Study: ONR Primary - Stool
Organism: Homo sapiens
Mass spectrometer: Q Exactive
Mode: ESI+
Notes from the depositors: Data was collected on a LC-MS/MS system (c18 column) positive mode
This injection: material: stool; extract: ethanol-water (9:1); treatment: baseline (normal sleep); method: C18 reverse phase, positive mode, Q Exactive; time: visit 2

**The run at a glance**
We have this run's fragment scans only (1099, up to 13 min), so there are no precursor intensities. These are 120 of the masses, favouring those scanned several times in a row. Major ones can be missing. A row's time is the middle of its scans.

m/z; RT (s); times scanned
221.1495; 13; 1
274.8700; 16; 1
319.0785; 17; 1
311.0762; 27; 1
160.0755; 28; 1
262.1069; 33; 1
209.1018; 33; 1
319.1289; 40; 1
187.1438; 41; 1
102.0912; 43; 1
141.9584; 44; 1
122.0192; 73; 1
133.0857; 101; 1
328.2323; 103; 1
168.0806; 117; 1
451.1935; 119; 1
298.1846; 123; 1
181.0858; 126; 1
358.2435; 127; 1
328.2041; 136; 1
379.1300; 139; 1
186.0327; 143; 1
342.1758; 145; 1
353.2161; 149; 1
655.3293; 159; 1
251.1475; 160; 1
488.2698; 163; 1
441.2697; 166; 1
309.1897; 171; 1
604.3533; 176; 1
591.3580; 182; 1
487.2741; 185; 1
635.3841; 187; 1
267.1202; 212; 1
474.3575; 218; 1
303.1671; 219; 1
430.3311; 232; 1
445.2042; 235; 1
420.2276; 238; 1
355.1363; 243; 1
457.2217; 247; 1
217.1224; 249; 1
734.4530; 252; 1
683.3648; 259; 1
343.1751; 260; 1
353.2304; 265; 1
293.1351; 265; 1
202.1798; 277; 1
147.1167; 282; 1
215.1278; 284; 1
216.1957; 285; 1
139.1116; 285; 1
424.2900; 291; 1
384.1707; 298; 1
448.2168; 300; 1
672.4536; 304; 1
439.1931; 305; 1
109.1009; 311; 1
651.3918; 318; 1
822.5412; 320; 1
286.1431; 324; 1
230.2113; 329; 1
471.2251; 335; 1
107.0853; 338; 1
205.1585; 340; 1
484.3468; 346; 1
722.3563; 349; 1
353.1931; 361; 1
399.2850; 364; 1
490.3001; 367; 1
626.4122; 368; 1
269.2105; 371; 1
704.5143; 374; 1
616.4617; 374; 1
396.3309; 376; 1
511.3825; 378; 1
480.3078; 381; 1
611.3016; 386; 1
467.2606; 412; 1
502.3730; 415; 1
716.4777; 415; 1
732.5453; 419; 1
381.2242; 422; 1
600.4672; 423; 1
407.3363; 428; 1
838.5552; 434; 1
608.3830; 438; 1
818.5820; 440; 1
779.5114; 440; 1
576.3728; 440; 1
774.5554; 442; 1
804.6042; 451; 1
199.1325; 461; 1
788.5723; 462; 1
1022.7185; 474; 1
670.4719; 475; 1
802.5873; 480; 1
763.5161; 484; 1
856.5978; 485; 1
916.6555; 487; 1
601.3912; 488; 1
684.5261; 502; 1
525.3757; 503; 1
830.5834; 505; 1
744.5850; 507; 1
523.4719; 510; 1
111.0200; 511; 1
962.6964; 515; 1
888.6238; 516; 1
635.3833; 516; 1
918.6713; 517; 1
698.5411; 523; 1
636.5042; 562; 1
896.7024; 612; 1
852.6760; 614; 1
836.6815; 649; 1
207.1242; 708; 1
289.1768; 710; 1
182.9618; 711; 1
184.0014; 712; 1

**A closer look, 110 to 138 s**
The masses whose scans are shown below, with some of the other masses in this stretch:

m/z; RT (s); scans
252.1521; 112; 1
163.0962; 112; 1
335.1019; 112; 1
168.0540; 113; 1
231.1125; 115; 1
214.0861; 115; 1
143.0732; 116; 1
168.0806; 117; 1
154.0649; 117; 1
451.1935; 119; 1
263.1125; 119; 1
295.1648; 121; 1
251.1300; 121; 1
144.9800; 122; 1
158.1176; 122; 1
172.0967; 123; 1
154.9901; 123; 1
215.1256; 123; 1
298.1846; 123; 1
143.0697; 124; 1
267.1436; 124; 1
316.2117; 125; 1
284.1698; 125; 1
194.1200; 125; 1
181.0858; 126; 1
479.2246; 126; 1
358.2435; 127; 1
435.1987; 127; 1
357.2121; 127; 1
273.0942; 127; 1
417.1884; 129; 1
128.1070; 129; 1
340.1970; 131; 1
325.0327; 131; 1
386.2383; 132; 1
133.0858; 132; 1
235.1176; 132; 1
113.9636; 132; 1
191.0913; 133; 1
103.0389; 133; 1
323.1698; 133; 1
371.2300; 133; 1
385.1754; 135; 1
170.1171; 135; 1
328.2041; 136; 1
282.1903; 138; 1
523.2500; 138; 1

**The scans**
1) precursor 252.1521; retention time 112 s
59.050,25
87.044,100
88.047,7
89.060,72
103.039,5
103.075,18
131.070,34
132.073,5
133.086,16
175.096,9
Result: C11H23O6+; most likely C11H22O6 as [M+H]+. No structure assigned. The selected precursor is its M+1 isotope peak. (p = 0.89)

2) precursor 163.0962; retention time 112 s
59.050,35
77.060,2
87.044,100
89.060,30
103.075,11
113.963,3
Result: C7H15O4+; most likely C7H14O4 as [M+H]+. No structure assigned. (p = 0.95).
Fragment ions: 103.075: C5H11O2+ loss of C2H4O2; 89.060: C4H9O2+ loss of C3H6O2; 87.044: C4H7O2+ loss of C3H8O2; 59.050: C3H7O+

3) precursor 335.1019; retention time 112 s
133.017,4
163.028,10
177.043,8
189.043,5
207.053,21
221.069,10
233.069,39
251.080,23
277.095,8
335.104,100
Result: Likely metal adduct ion. (p = 0.61)

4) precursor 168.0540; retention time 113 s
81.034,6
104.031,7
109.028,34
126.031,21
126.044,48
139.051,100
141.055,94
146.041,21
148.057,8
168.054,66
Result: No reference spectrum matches. Formula: undetermined. Neutral losses: C2H2O to 126.044. Fragments with one fitting formula: 109.028 C6H5O2+.

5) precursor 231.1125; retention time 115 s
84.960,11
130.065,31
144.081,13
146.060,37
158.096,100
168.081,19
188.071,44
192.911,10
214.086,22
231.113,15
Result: Neutral formula C13H14N2O2 ([M+H]+); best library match Tetrahydroharman-3-carboxylic acid, SMILES CC1NC(C(=O)O)Cc2c1[nH]c1ccccc21.
Fragment ions: 231.113: precursor; 214.086: C13H12NO2+ loss of NH3; 188.071: C11H10NO2+ loss of C2H5N; 168.081: C12H10N+ loss of CH5NO2; 158.096: C11H12N+ loss of C2H3NO2; 146.060: C9H8NO+ loss of C4H7NO; 144.081: C10H10N+ loss of C3H5NO2; 130.065: C9H8N+ indolylmethyl (quinolinium)

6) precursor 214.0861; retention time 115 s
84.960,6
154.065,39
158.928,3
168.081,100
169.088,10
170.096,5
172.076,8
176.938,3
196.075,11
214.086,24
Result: Comes out with scan 5, and the two masses fit one molecule, C13H14N2O2, as [M+H]+ there and [M+H-NH3]+ here. The ion is then C13H12NO2+.
Fragment ions: 214.086: precursor; 196.075: C13H10NO+ loss of H2O; 172.076: C11H10NO+ loss of C2H2O; 170.096: C12H12N+ loss of CO2; 168.081: C12H10N+ loss of CH2O2; 154.065: C11H8N+ loss of C2H4O2

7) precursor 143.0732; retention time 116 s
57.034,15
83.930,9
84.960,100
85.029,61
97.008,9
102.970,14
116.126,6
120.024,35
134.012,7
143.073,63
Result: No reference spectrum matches. Formula: undetermined.

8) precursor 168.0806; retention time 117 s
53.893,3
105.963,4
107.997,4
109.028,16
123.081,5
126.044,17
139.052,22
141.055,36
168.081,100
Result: Best ion formula, uncertain: C12H10N+.

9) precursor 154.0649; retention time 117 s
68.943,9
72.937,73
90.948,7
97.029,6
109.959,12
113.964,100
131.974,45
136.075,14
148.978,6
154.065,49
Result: Best ion formula, uncertain: C11H8N+. Possibly formed in the source. Much of the strong signal is not assigned to this ion.

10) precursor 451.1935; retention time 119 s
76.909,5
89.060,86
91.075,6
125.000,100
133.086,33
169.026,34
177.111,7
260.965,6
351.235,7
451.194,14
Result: C16H36O12P+; most likely C16H35O12P as [M+H]+. No structure assigned. (p = 0.92). Class: Organic phosphoric acids and derivatives.
Fragment ions: 451.194: precursor; 169.026: C4H10O5P+; 125.000: C2H6O4P+; 91.075: C4H11O2+; 89.060: C4H9O2+
Ranked candidates for C16H35O12P [M+H]+: O=P(O)(O)OCCOCCOCCOCCOCCOCCOCCOCCO (in silico): 0.10; O=P(O)(OCCOCCOCCOCCO)OCCOCCOCCOCCO (in silico): 0.06; none of these: 0.84

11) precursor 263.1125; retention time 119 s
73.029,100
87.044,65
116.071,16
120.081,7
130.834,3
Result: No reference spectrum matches. Tentative formulas, best first: C12H15N4O3+ 0.08. Fragments with one fitting formula: 120.081 C8H10N+, 116.071 C5H10NO2+, 87.044 C4H7O2+, 73.029 C3H5O2+.

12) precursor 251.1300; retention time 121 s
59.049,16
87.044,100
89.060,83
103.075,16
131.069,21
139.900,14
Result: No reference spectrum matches. Tentative formulas, best first: C11H23O4S+ 0.28. Fragments with one fitting formula: 89.060 C4H9O2+, 87.044 C4H7O2+, 59.049 C3H7O+.

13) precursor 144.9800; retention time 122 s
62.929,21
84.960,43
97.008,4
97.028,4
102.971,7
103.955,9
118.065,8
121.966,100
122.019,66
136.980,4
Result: Likely inorganic or metal-containing ion. (p = 0.80)

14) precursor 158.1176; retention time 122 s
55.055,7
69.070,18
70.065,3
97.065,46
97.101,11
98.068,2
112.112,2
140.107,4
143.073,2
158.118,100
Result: The ion is C8H16NO2+. (p = 1.00).
Fragment ions: 158.118: precursor; 140.107: C8H14NO+ loss of H2O; 112.112: C7H14N+ loss of CH2O2; 97.101: C7H13+ loss of CH3NO2; 97.065: C6H9O+ loss of C2H7NO; 70.065: C4H8N+ loss of C4H8O2; 69.070: C5H9+ loss of C3H7NO2; 55.055: C4H7+

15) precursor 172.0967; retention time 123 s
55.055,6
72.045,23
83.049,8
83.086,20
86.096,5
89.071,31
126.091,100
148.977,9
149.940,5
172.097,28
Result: C8H14NO3+; most likely C8H13NO3 as [M+H]+. No structure assigned. (p = 0.89).
Fragment ions: 172.097: precursor; 126.091: C7H12NO+ loss of CH2O2; 86.096: C5H12N+ loss of C3H2O3; 83.086: C6H11+ loss of C2H3NO3; 83.049: C5H7O+ loss of C3H7NO2; 72.045: C3H6NO+; 55.055: C4H7+

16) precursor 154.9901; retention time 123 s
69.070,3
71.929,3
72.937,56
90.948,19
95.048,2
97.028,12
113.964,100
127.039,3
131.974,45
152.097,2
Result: Likely inorganic or metal-containing ion. (p = 0.80)

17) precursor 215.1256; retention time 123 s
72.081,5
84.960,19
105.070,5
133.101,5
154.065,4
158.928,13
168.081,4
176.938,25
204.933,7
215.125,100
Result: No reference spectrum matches. Formula: undetermined. Fragments with one fitting formula: 72.081 C4H10N+.

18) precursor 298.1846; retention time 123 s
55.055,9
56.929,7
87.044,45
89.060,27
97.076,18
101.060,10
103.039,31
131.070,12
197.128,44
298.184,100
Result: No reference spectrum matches. Formula: undetermined. Fragments with one fitting formula: 101.060 C5H9O2+, 97.076 C5H9N2+, 89.060 C4H9O2+, 87.044 C4H7O2+, 55.055 C4H7+.

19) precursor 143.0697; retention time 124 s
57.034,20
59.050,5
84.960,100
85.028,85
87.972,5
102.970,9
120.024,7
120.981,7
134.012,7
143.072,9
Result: The ion is C7H11O3+. (p = 1.00).
Fragment ions: 85.028: C4H5O2+ loss of C3H6O; 59.050: C3H7O+ loss of C4H4O2; 57.034: C3H5O+ loss of C4H6O2

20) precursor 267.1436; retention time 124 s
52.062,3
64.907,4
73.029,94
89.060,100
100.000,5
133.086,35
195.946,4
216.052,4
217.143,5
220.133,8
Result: C11H23O7+; most likely C11H22O7 as [M+H]+. No structure assigned. (p = 0.97). Class: Carboxylic acids and derivatives.
Fragment ions: 89.060: C4H9O2+; 73.029: C3H5O2+
Ranked candidates for C11H22O7 [M+H]+: O=COCCOCCOCCOCCOCCO (in silico): 0.22; none of these: 0.78

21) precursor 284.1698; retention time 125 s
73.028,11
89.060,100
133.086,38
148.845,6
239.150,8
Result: Elutes with scan 20, and together they fit one molecule, C11H22O7, as [M+H]+ there and [M+NH4]+ here. The ion is then C11H26NO7+.
Fragment ions: 239.150: C10H23O6+ loss of CH3NO; 89.060: C4H9O2+; 73.028: C3H5O2+
Ranked candidates for C11H22O7 [M+NH4]+: O=COCCOCCOCCOCCOCCO (in silico): 0.21; none of these: 0.79

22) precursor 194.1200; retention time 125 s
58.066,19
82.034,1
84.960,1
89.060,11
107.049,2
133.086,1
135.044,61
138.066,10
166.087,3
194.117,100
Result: C11H16NO2+; most likely C11H15NO2 as [M+H]+. No structure assigned. (p = 0.84).
Fragment ions: 194.117: precursor; 166.087: C9H12NO2+ loss of C2H4; 135.044: C8H7O2+ loss of C3H9N; 58.066: C3H8N+
Ranked candidates for C11H15NO2 [M+H]+: Butyl 4-aminobenzoate, CCCCOC(=O)c1ccc(N)cc1: 0.17; pentyl pyridine-4-carboxylate, CCCCCOC(=O)c1ccncc1: 0.04; none of these: 0.79

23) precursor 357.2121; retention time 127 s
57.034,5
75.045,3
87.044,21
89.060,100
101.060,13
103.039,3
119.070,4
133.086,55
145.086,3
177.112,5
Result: C15H33O9+; most likely C15H32O9 as [M+H]+. No structure assigned. (p = 0.96). Class: Glycerolipids.
Fragment ions: 177.112: C8H17O4+; 101.060: C5H9O2+; 89.060: C4H9O2+; 87.044: C4H7O2+; 57.034: C3H5O+
Ranked candidates for C15H32O9 [M+H]+: 1,3-bis[2-[2-(2-hydroxyethoxy)ethoxy]ethoxy]propan-2-ol, OCCOCCOCCOCC(O)COCCOCCOCCO: 0.10; OCCOCCOCCOCCOCC(O)COCCOCCO (in silico): 0.07; none of these: 0.83

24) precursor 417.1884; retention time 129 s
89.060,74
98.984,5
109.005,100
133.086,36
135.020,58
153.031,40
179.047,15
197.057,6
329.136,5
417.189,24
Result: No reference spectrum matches. Tentative formulas, best first: C21H30NaO7+ 0.32; C16H34O10P+ 0.30. Fragments with one fitting formula: 89.060 C4H9O2+.

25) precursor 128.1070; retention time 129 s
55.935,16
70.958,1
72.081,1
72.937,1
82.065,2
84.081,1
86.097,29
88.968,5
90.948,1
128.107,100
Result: C7H14NO+; most likely C7H13NO as [M+H]+. No structure assigned. (p = 0.73).
Fragment ions: 128.107: precursor; 86.097: C5H12N+ loss of C2H2O; 82.065: C5H8N+ loss of C2H6O
Ranked candidates for C7H13NO [M+H]+: 1-acetylpiperidine, CC(=O)N1CCCCC1: 0.42; N-[(E)-pent-1-enyl]acetamide, CCCC=CNC(C)=O: 0.17; N-[(E)-pent-2-en-2-yl]acetamide, CCC=C(C)NC(C)=O: 0.06; N-[(E)-pent-2-en-3-yl]acetamide, CC=C(CC)NC(C)=O: 0.04; none of these: 0.31

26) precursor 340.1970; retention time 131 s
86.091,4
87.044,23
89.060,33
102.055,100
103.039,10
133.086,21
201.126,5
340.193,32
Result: C14H30NO8+; most likely C14H29NO8 as [M+H]+. No structure assigned. (p = 0.99).
Fragment ions: 340.193: precursor; 103.039: C4H7O3+; 102.055: C4H8NO2+; 89.060: C4H9O2+; 87.044: C4H7O2+

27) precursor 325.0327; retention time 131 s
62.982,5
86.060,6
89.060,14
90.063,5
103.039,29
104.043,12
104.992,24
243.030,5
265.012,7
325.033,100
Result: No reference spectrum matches. Formula: undetermined. Neutral losses: C2H4O2 to 265.012. Fragments with one fitting formula: 103.039 C4H7O3+, 89.060 C4H9O2+, 86.060 C4H8NO+.

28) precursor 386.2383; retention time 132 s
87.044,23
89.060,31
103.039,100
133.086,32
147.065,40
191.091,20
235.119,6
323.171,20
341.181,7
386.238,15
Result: C16H36NO9+; most likely C16H32O9 as [M+NH4]+. No structure assigned. (p = 0.94).
Fragment ions: 386.238: precursor; 341.181: C14H29O9+ loss of C2H7N; 323.171: C14H27O8+; 191.091: C8H15O5+; 147.065: C6H11O4+; 103.039: C4H7O3+; 89.060: C4H9O2+; 87.044: C4H7O2+
Ranked candidates for C16H32O9 [M+NH4]+: CCOC(=O)COCCOCCOCCOCCOCCOCCO: 0.14; none of these: 0.86

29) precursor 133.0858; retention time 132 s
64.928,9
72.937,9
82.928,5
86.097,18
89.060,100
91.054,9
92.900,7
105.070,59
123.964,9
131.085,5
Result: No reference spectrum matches. Formula: undetermined. Fragments with one fitting formula: 89.060 C4H9O2+.

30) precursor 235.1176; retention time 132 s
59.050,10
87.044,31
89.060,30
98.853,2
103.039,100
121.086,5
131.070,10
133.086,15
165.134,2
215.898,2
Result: C10H19O6+; most likely C10H18O6 as [M+H]+. No structure assigned. (p = 0.72).
Fragment ions: 131.070: C6H11O3+; 121.086: C5H13O3+; 103.039: C4H7O3+; 89.060: C4H9O2+; 87.044: C4H7O2+; 59.050: C3H7O+
Ranked candidates: O=C1COCCOCCOCCOCCO1 as [M+H]+ (in silico): 0.12; O=C(CO)OCCOCCOCCOCCO as [M+H-H2O]+: 0.05; none of these: 0.83

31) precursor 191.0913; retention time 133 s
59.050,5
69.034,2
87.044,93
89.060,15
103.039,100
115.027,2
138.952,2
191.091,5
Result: The ion is C8H15O5+. (p = 0.99).
Fragment ions: 191.091: precursor; 103.039: C4H7O3+ loss of C4H8O2; 89.060: C4H9O2+; 87.044: C4H7O2+; 59.050: C3H7O+

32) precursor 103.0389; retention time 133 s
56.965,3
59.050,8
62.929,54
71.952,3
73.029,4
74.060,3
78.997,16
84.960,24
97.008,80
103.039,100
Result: C4H7O3+; most likely C4H6O3 as [M+H]+. No structure assigned. Much of the strong signal is not assigned to this ion.

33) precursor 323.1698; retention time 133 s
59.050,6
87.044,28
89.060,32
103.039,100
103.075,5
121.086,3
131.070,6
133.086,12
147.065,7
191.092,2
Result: The ion is C14H27O8+. (p = 1.00).
Fragment ions: 147.065: C6H11O4+; 131.070: C6H11O3+; 103.075: C5H11O2+; 103.039: C4H7O3+; 89.060: C4H9O2+; 87.044: C4H7O2+; 59.050: C3H7O+

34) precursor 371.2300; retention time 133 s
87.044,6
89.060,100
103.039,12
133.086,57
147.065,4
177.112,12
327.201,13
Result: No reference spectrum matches. Formula: undetermined. Fragments with one fitting formula: 103.039 C4H7O3+, 89.060 C4H9O2+, 87.044 C4H7O2+.

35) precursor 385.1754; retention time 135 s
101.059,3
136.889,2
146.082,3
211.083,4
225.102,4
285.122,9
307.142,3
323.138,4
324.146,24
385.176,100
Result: Formula only (level 4): C21H24N2O5, [M+H]+.
Fragment ions: 385.176: precursor; 324.146: C19H20N2O3+•; 323.138: C19H19N2O3+ loss of C2H6O2; 307.142: C16H21NO5+•; 285.122: C16H17N2O3+; 225.102: C14H13N2O+; 211.083: C10H13NO4+•; 146.082: C6H12NO3+; 101.059: C5H9O2+

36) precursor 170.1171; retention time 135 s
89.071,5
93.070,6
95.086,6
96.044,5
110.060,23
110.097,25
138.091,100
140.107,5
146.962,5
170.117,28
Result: The ion is C9H16NO2+. (p = 0.98).
Fragment ions: 170.117: precursor; 140.107: C8H14NO+ loss of CH2O; 138.091: C8H12NO+ loss of CH4O; 110.097: C7H12N+ loss of C2H4O2; 110.060: C6H8NO+ loss of C3H8O; 96.044: C5H6NO+ loss of C4H10O; 95.086: C7H11+ loss of C2H5NO2; 93.070: C7H9+ loss of C2H7NO2

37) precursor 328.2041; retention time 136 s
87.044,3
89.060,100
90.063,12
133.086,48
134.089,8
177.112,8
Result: Likely heptaethylene glycol, OCCOCCOCCOCCOCCOCCOCCO (C14H30O8, [M+H]+). The selected precursor is its M+1 isotope peak. (p = 0.89)

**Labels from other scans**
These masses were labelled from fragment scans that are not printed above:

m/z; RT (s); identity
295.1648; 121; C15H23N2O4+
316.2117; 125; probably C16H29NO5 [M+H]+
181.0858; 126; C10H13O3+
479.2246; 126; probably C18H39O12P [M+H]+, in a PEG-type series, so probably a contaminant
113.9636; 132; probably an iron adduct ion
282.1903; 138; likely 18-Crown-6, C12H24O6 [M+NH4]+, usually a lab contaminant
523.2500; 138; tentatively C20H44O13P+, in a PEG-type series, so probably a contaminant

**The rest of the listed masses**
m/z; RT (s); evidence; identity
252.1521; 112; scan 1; perhaps an isotope peak of C11H23O6+
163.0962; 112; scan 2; probably C7H14O4 [M+H]+
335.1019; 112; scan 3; probably a metal adduct ion
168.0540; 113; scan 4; unknown
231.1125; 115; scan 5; putatively Tetrahydroharman-3-carboxylic acid, C13H14N2O2 [M+H]+
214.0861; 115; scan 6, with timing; probably [M+H-NH3]+ of the molecule that gives 231.1125 (putatively Tetrahydroharman-3-carboxylic acid)
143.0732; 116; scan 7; unknown
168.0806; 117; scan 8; tentatively C12H10N+
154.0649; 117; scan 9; tentatively C11H8N+ (the spectrum may be mixed)
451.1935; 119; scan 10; probably C16H35O12P [M+H]+
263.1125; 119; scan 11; unknown
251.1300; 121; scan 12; unknown
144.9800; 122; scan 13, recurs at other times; probably an inorganic or metal-containing ion (perhaps background, or a peak's tail)
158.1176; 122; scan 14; C8H16NO2+
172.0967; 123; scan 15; probably C8H13NO3 [M+H]+
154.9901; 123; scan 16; probably an inorganic or metal-containing ion
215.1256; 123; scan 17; unknown
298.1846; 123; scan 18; unknown
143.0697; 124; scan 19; C7H11O3+
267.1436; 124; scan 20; probably C11H22O7 [M+H]+
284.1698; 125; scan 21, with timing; probably [M+NH4]+ of the molecule that gives 267.1436 (C11H22O7)
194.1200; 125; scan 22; probably C11H15NO2 [M+H]+
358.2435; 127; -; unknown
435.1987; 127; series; probably a PEG-type polymer or detergent, in a series 44.026 Da apart in neutral mass
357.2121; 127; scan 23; probably C15H32O9 [M+H]+
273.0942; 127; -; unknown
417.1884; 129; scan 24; unknown
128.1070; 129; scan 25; probably C7H13NO [M+H]+
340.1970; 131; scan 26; probably C14H29NO8 [M+H]+
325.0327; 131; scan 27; unknown
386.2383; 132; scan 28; probably C16H32O9 [M+NH4]+
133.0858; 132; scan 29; unknown
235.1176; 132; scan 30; probably C10H18O6 [M+H]+
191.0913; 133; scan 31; C8H15O5+
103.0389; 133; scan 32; probably C4H6O3 [M+H]+ (the spectrum may be mixed)
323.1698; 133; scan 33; C14H27O8+
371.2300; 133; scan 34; unknown
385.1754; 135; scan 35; probably C21H24N2O5 [M+H]+
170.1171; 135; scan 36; C9H16NO2+
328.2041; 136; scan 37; perhaps an isotope peak of C14H31O8+

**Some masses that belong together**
- At 115 s, 2 masses probably come from one molecule, putatively Tetrahydroharman-3-carboxylic acid (C13H14N2O2): 231.1125 [M+H]+ and 214.0861 [M+H-NH3]+.
- At 124 s, 2 masses probably come from one molecule, C11H22O7: 267.1436 [M+H]+ and 284.1698 [M+NH4]+.